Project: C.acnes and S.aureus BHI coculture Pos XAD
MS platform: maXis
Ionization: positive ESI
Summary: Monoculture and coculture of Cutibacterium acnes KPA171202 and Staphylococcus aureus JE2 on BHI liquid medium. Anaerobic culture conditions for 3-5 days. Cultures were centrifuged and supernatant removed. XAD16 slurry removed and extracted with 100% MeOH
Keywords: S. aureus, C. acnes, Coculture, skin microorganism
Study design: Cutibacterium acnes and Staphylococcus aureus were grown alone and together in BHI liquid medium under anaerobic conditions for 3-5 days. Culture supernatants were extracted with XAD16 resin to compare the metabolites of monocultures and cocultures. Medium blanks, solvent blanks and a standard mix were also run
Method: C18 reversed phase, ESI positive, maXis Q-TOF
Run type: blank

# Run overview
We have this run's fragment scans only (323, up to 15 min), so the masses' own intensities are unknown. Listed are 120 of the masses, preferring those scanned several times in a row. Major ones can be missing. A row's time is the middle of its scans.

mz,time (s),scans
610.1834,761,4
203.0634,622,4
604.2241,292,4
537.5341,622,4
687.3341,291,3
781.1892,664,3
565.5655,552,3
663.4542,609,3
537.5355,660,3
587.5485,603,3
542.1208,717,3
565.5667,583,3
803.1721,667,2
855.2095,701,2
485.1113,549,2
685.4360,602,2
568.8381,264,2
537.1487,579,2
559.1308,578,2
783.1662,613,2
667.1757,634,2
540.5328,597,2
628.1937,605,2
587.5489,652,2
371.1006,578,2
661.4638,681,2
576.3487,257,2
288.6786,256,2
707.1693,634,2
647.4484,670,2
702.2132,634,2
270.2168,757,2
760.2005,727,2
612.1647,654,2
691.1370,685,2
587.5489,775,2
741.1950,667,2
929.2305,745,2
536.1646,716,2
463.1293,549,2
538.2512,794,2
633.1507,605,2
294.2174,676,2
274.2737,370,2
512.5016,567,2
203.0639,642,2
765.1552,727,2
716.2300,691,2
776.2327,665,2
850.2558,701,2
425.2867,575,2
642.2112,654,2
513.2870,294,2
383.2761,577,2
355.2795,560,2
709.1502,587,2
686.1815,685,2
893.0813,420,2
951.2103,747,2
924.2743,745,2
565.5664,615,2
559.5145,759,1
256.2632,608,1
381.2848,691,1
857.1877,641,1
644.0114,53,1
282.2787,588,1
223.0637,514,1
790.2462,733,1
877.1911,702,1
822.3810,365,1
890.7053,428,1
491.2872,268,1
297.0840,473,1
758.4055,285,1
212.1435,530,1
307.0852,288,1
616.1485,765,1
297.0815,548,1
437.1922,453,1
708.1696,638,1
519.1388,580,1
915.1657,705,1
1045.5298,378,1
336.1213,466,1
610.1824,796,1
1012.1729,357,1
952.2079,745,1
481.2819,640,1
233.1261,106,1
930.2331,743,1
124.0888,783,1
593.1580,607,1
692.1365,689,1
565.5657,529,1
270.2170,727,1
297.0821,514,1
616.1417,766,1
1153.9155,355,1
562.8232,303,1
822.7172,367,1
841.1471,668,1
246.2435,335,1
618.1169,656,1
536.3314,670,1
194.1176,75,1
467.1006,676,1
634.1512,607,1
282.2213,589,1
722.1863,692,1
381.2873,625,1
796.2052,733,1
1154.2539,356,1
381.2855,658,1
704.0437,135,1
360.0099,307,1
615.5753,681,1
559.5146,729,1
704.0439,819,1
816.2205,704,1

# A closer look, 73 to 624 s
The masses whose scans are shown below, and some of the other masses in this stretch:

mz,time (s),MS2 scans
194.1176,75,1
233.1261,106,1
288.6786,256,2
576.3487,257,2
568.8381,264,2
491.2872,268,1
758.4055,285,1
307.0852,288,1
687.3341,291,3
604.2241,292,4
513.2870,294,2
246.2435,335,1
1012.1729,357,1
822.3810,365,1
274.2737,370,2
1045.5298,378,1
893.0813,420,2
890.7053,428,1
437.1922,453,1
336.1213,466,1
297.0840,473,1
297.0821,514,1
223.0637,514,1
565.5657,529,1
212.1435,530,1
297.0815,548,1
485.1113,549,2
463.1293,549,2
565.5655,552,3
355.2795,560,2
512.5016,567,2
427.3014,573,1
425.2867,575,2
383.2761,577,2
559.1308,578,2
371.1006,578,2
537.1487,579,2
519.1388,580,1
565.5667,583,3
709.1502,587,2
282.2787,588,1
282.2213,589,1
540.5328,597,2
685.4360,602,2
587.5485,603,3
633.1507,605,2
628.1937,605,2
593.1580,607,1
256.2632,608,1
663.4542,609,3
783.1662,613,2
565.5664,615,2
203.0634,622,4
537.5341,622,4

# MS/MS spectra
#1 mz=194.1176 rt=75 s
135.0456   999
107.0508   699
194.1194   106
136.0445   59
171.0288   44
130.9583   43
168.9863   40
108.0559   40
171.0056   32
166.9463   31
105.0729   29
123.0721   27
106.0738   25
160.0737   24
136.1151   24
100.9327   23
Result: Best ion formula, uncertain: C11H16NO2+. This scan alone may not settle the call. Much of the strong signal is not assigned to this ion.

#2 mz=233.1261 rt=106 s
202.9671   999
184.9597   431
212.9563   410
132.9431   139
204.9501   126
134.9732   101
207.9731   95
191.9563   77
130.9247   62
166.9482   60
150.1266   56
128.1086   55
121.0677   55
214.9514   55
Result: Best ion formula, uncertain: C11H18N2NaO2+. Another ion of the same compound would help confirm this. Much of the strong signal is not assigned to this ion.

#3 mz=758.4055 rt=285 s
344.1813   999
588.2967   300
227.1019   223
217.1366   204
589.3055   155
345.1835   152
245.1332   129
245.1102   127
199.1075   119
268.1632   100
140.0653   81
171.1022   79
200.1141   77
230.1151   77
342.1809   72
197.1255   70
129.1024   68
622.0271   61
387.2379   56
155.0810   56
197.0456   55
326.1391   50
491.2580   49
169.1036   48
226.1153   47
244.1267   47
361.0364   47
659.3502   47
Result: Ion C37H56N7O10+, likely [M+H]+ of C37H55N7O10; structure open. Class: Carboxylic acids and derivatives. This scan alone may not settle the call.
Possible structures for C37H55N7O10 [M+H]+ (probability):
- CC(NC(=O)C(N)C(C)C)C(=O)N1CCCC1C(=O)NC(Cc1ccccc1)C(=O)N1CCCC1C(=O)NC(CCC(=O)O)C(=O)NC(C(=O)O)C(C)C (in silico) 18%
- none of these 82%
Annotated peaks:
- m/z 342.1809 C19H24N3O3+
- m/z 245.1332 C19H17+
- m/z 245.1102 C8H15N5O4+•
- m/z 230.1151 C10H12N7+
- m/z 200.1141 C7H14N5O2+
- m/z 199.1075 C9H15N2O3+
- m/z 155.0810 C7H11N2O2+
- m/z 129.1024 C6H13N2O+

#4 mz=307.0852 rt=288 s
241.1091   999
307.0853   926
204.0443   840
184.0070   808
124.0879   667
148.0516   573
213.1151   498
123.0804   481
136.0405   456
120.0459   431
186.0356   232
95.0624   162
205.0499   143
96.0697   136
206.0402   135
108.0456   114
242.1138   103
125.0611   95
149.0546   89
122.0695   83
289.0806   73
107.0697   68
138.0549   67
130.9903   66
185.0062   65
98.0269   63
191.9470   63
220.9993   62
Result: Likely Cc1cc(C)nc(NS(=O)(=O)c2ccc(NC=O)cc2)n1 (C13H14N4O3S, [M+H]+). Class: Benzene and substituted derivatives.
Possible structures for C13H14N4O3S [M+H]+ (probability):
- Cc1cc(C)nc(NS(=O)(=O)c2ccc(NC=O)cc2)n1 71%
- none of these 29%
Annotated peaks:
- m/z 307.0853 precursor
- m/z 241.1091 C13H13N4O+
- m/z 206.0402 C11H10O2S+•
- m/z 204.0443 C6H10N3O3S+
- m/z 186.0356 C11H8NS+
- m/z 148.0516 C9H8O2+•
- m/z 138.0549 C7H8NO2+
- m/z 130.9903 C3H3N2O2S+
- m/z 123.0804 C8H11O+

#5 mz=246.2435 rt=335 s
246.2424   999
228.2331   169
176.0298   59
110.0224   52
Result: Ion formula C14H32NO2+; adduct and structure open. This scan alone may not settle the call.

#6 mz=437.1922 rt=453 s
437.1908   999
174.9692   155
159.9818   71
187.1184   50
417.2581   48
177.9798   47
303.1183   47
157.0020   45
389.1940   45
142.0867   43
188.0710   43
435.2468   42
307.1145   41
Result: Best ion formula, uncertain: C24H30NaO6+. Another ion of the same compound would help confirm this.

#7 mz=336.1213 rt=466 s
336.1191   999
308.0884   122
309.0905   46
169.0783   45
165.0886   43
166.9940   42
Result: Likely Coumarin 314, CCOC(=O)c1cc2cc3c4c(c2oc1=O)CCCN4CCC3 (C18H19NO4, [M+Na]+). Another ion of the same compound would help confirm this.
Annotated peaks:
- m/z 336.1191 precursor
- m/z 308.0884 C16H15NNaO4+
- m/z 165.0886 C8H14NaO2+

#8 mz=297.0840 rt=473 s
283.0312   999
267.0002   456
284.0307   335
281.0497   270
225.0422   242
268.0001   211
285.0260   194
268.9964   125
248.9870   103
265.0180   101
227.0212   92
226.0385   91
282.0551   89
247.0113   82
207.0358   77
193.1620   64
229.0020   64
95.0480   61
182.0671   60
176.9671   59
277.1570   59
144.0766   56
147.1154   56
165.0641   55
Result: Best ion formula, uncertain: C14H14N2NaO4+. Another ion of the same compound would help confirm this. Much of the strong signal is not assigned to this ion.

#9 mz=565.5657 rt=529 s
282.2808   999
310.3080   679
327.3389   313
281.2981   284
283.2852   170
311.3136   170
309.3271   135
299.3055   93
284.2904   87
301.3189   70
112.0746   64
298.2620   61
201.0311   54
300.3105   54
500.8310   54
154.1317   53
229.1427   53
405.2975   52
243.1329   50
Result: Ion formula C36H73N2O2+; adduct and structure open. This scan alone may not settle the call.

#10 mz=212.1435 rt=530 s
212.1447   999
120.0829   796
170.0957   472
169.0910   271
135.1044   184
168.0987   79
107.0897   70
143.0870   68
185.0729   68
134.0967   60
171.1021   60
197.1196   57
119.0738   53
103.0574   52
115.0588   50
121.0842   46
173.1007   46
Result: Losses from the precursor: C3H6 to 170.0957. Fragments with one fitting formula: 170.0957 C12H12N+, 134.0967 C9H12N+.

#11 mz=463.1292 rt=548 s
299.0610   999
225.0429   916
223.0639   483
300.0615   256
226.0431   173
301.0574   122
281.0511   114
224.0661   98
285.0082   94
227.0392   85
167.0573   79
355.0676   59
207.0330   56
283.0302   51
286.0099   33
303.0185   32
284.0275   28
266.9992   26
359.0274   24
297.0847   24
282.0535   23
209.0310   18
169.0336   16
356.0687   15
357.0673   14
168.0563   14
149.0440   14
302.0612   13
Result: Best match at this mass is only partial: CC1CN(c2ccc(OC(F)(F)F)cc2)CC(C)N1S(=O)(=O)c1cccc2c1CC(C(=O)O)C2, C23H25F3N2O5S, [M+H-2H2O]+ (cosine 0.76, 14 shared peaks).

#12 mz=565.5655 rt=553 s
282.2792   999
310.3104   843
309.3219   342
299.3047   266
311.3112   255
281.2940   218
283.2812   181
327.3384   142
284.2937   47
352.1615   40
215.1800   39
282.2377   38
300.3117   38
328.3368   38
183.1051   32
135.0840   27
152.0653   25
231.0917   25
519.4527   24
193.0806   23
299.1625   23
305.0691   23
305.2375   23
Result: Likely N-[2-(hexadecanoylamino)ethyl]octadecanamide, CCCCCCCCCCCCCCCCCC(=O)NCCNC(=O)CCCCCCCCCCCCCCC or a close isomer (C36H72N2O2, [M+H]+). Class: Fatty Acyls.
Annotated peaks:
- m/z 310.3104 C20H40NO+
- m/z 299.3047 C18H39N2O+
- m/z 284.2937 C18H38NO+
- m/z 282.2792 C18H36NO+
- m/z 281.2940 C18H37N2+

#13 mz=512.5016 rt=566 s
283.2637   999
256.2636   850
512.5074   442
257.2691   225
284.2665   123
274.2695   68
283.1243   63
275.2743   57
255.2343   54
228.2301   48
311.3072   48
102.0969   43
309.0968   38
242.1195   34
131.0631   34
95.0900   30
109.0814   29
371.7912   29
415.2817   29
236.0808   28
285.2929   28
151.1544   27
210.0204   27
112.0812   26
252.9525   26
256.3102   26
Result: Ion formula C32H66NO3+; adduct and structure open. This scan alone may not settle the call.
Annotated peaks:
- m/z 512.5074 precursor
- m/z 283.2637 C18H35O2+
- m/z 256.2636 C16H34NO+
- m/z 228.2301 C14H30NO+

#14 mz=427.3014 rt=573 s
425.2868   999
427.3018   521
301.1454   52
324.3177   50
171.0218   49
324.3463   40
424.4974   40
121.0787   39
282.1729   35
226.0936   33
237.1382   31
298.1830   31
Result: Best ion formula, uncertain: C22H44NaO6+.

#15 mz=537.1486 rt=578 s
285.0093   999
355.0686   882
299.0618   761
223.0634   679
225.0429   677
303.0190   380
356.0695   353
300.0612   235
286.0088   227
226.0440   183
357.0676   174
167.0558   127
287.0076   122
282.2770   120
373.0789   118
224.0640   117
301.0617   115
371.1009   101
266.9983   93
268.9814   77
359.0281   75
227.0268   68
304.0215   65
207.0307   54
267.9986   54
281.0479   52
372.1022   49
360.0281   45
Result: Likely siloxane background ion.

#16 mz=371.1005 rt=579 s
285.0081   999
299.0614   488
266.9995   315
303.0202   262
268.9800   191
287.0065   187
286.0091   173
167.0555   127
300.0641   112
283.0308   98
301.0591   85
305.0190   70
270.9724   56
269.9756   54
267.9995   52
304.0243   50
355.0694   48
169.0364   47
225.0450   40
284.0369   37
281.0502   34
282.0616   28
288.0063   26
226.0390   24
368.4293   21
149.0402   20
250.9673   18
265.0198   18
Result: Likely siloxane background ion.

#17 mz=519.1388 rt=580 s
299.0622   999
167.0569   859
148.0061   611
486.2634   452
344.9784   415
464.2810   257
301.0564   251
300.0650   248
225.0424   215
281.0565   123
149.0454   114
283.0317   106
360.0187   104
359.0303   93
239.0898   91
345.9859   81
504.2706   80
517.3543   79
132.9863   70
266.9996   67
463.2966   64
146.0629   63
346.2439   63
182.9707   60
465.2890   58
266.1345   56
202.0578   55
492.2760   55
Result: Likely siloxane background ion. This scan alone may not settle the call.

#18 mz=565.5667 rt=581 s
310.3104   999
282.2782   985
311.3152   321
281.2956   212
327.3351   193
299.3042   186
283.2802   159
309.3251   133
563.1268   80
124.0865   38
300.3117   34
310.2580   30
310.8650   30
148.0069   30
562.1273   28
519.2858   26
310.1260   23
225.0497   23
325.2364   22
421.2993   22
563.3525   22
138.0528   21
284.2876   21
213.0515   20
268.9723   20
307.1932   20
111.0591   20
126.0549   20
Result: Likely N-[2-(hexadecanoylamino)ethyl]octadecanamide, CCCCCCCCCCCCCCCCCC(=O)NCCNC(=O)CCCCCCCCCCCCCCC or a close isomer (C36H72N2O2, [M+H]+). Class: Fatty Acyls.
Annotated peaks:
- m/z 327.3351 C20H43N2O+
- m/z 310.3104 C20H40NO+
- m/z 309.3251 C20H41N2+
- m/z 299.3042 C18H39N2O+
- m/z 282.2782 C18H36NO+
- m/z 281.2956 C18H37N2+

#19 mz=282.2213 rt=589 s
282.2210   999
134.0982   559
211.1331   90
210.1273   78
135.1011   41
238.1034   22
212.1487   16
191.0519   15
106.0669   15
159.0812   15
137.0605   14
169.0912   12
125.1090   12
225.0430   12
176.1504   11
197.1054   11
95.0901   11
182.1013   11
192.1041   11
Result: Ion formula C20H28N+; adduct and structure open. This scan alone may not settle the call.

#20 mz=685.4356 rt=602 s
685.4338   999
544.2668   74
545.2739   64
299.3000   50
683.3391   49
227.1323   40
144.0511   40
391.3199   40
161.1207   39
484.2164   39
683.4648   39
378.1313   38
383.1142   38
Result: Ion formula C42H63NaO4P+; adduct and structure open. Another ion of the same compound would help confirm this.

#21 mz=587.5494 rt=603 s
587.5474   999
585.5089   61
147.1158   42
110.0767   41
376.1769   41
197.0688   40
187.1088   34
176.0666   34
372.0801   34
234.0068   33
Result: Best ion formula, uncertain: C36H72N2NaO2+. Another ion of the same compound would help confirm this.

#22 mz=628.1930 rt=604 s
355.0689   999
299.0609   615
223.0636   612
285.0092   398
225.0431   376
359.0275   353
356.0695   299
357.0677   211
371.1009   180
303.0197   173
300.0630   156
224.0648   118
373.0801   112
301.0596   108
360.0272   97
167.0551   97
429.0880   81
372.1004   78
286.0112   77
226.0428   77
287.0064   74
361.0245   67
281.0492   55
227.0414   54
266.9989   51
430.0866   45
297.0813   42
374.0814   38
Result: Likely siloxane background ion.

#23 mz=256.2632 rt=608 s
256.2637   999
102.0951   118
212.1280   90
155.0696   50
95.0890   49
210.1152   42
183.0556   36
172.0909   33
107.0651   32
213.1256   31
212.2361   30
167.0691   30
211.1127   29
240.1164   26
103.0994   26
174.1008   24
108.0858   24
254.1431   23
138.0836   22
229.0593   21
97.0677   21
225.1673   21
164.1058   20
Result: Best ion formula, uncertain: C16H34NO+. This scan alone may not settle the call.

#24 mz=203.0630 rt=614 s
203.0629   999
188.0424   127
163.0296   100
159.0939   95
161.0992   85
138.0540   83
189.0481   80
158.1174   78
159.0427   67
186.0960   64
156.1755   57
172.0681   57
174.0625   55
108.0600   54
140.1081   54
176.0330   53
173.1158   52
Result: Ion formula C11H11N2S+; adduct and structure open. This scan alone may not settle the call.

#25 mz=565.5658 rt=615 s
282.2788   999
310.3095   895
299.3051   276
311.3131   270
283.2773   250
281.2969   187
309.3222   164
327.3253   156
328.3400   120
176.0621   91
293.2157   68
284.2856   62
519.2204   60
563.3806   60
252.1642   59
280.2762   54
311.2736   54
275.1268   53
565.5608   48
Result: Likely N-[2-(hexadecanoylamino)ethyl]octadecanamide, CCCCCCCCCCCCCCCCCC(=O)NCCNC(=O)CCCCCCCCCCCCCCC or a close isomer (C36H72N2O2, [M+H]+). Class: Fatty Acyls. This scan alone may not settle the call.
Annotated peaks:
- m/z 565.5608 precursor
- m/z 327.3253 C21H43O2+
- m/z 310.3095 C20H40NO+
- m/z 299.3051 C18H39N2O+
- m/z 282.2788 C18H36NO+

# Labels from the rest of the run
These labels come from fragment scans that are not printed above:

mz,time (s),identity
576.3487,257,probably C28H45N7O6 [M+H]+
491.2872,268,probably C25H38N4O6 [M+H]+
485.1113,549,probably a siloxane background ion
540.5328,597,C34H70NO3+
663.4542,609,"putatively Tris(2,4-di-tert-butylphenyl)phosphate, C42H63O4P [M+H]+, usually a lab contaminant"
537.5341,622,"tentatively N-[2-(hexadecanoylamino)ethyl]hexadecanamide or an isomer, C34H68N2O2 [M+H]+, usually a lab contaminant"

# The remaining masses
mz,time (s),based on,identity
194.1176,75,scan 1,tentatively C11H16NO2+ (the spectrum may be mixed)
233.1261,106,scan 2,tentatively C11H18N2NaO2+ (the spectrum may be mixed)
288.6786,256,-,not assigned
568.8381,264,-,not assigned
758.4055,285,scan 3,probably C37H55N7O10 [M+H]+
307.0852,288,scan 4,"likely Cc1cc(C)nc(NS(=O)(=O)c2ccc(NC=O)cc2)n1, C13H14N4O3S [M+H]+"
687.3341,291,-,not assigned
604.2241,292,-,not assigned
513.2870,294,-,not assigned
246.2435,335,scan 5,probably C14H32NO2+
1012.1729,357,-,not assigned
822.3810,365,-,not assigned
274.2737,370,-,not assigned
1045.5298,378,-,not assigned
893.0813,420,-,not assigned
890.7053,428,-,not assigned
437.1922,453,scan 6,tentatively C24H30NaO6+
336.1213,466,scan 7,"likely Coumarin 314, C18H19NO4 [M+Na]+, usually a lab contaminant"
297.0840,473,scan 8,tentatively C14H14N2NaO4+ (the spectrum may be mixed)
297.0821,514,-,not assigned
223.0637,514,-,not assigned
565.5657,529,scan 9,probably C36H73N2O2+
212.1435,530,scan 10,not assigned
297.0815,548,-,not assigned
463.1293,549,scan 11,not assigned
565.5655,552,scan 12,"likely N-[2-(hexadecanoylamino)ethyl]octadecanamide or an isomer, C36H72N2O2 [M+H]+, usually a lab contaminant"
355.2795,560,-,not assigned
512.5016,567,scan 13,probably C32H66NO3+
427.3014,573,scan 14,tentatively C22H44NaO6+
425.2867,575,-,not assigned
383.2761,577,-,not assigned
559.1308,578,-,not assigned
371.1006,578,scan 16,probably a siloxane background ion
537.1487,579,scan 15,probably a siloxane background ion
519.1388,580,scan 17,probably a siloxane background ion
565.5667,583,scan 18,"likely N-[2-(hexadecanoylamino)ethyl]octadecanamide or an isomer, C36H72N2O2 [M+H]+, usually a lab contaminant"
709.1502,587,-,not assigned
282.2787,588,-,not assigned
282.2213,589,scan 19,probably C20H28N+
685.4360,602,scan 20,probably C42H63NaO4P+
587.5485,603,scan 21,tentatively C36H72N2NaO2+
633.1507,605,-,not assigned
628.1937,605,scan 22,probably a siloxane background ion
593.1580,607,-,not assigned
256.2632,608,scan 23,tentatively C16H34NO+
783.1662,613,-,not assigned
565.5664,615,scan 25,"likely N-[2-(hexadecanoylamino)ethyl]octadecanamide or an isomer, C36H72N2O2 [M+H]+, usually a lab contaminant"
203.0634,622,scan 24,probably C11H11N2S+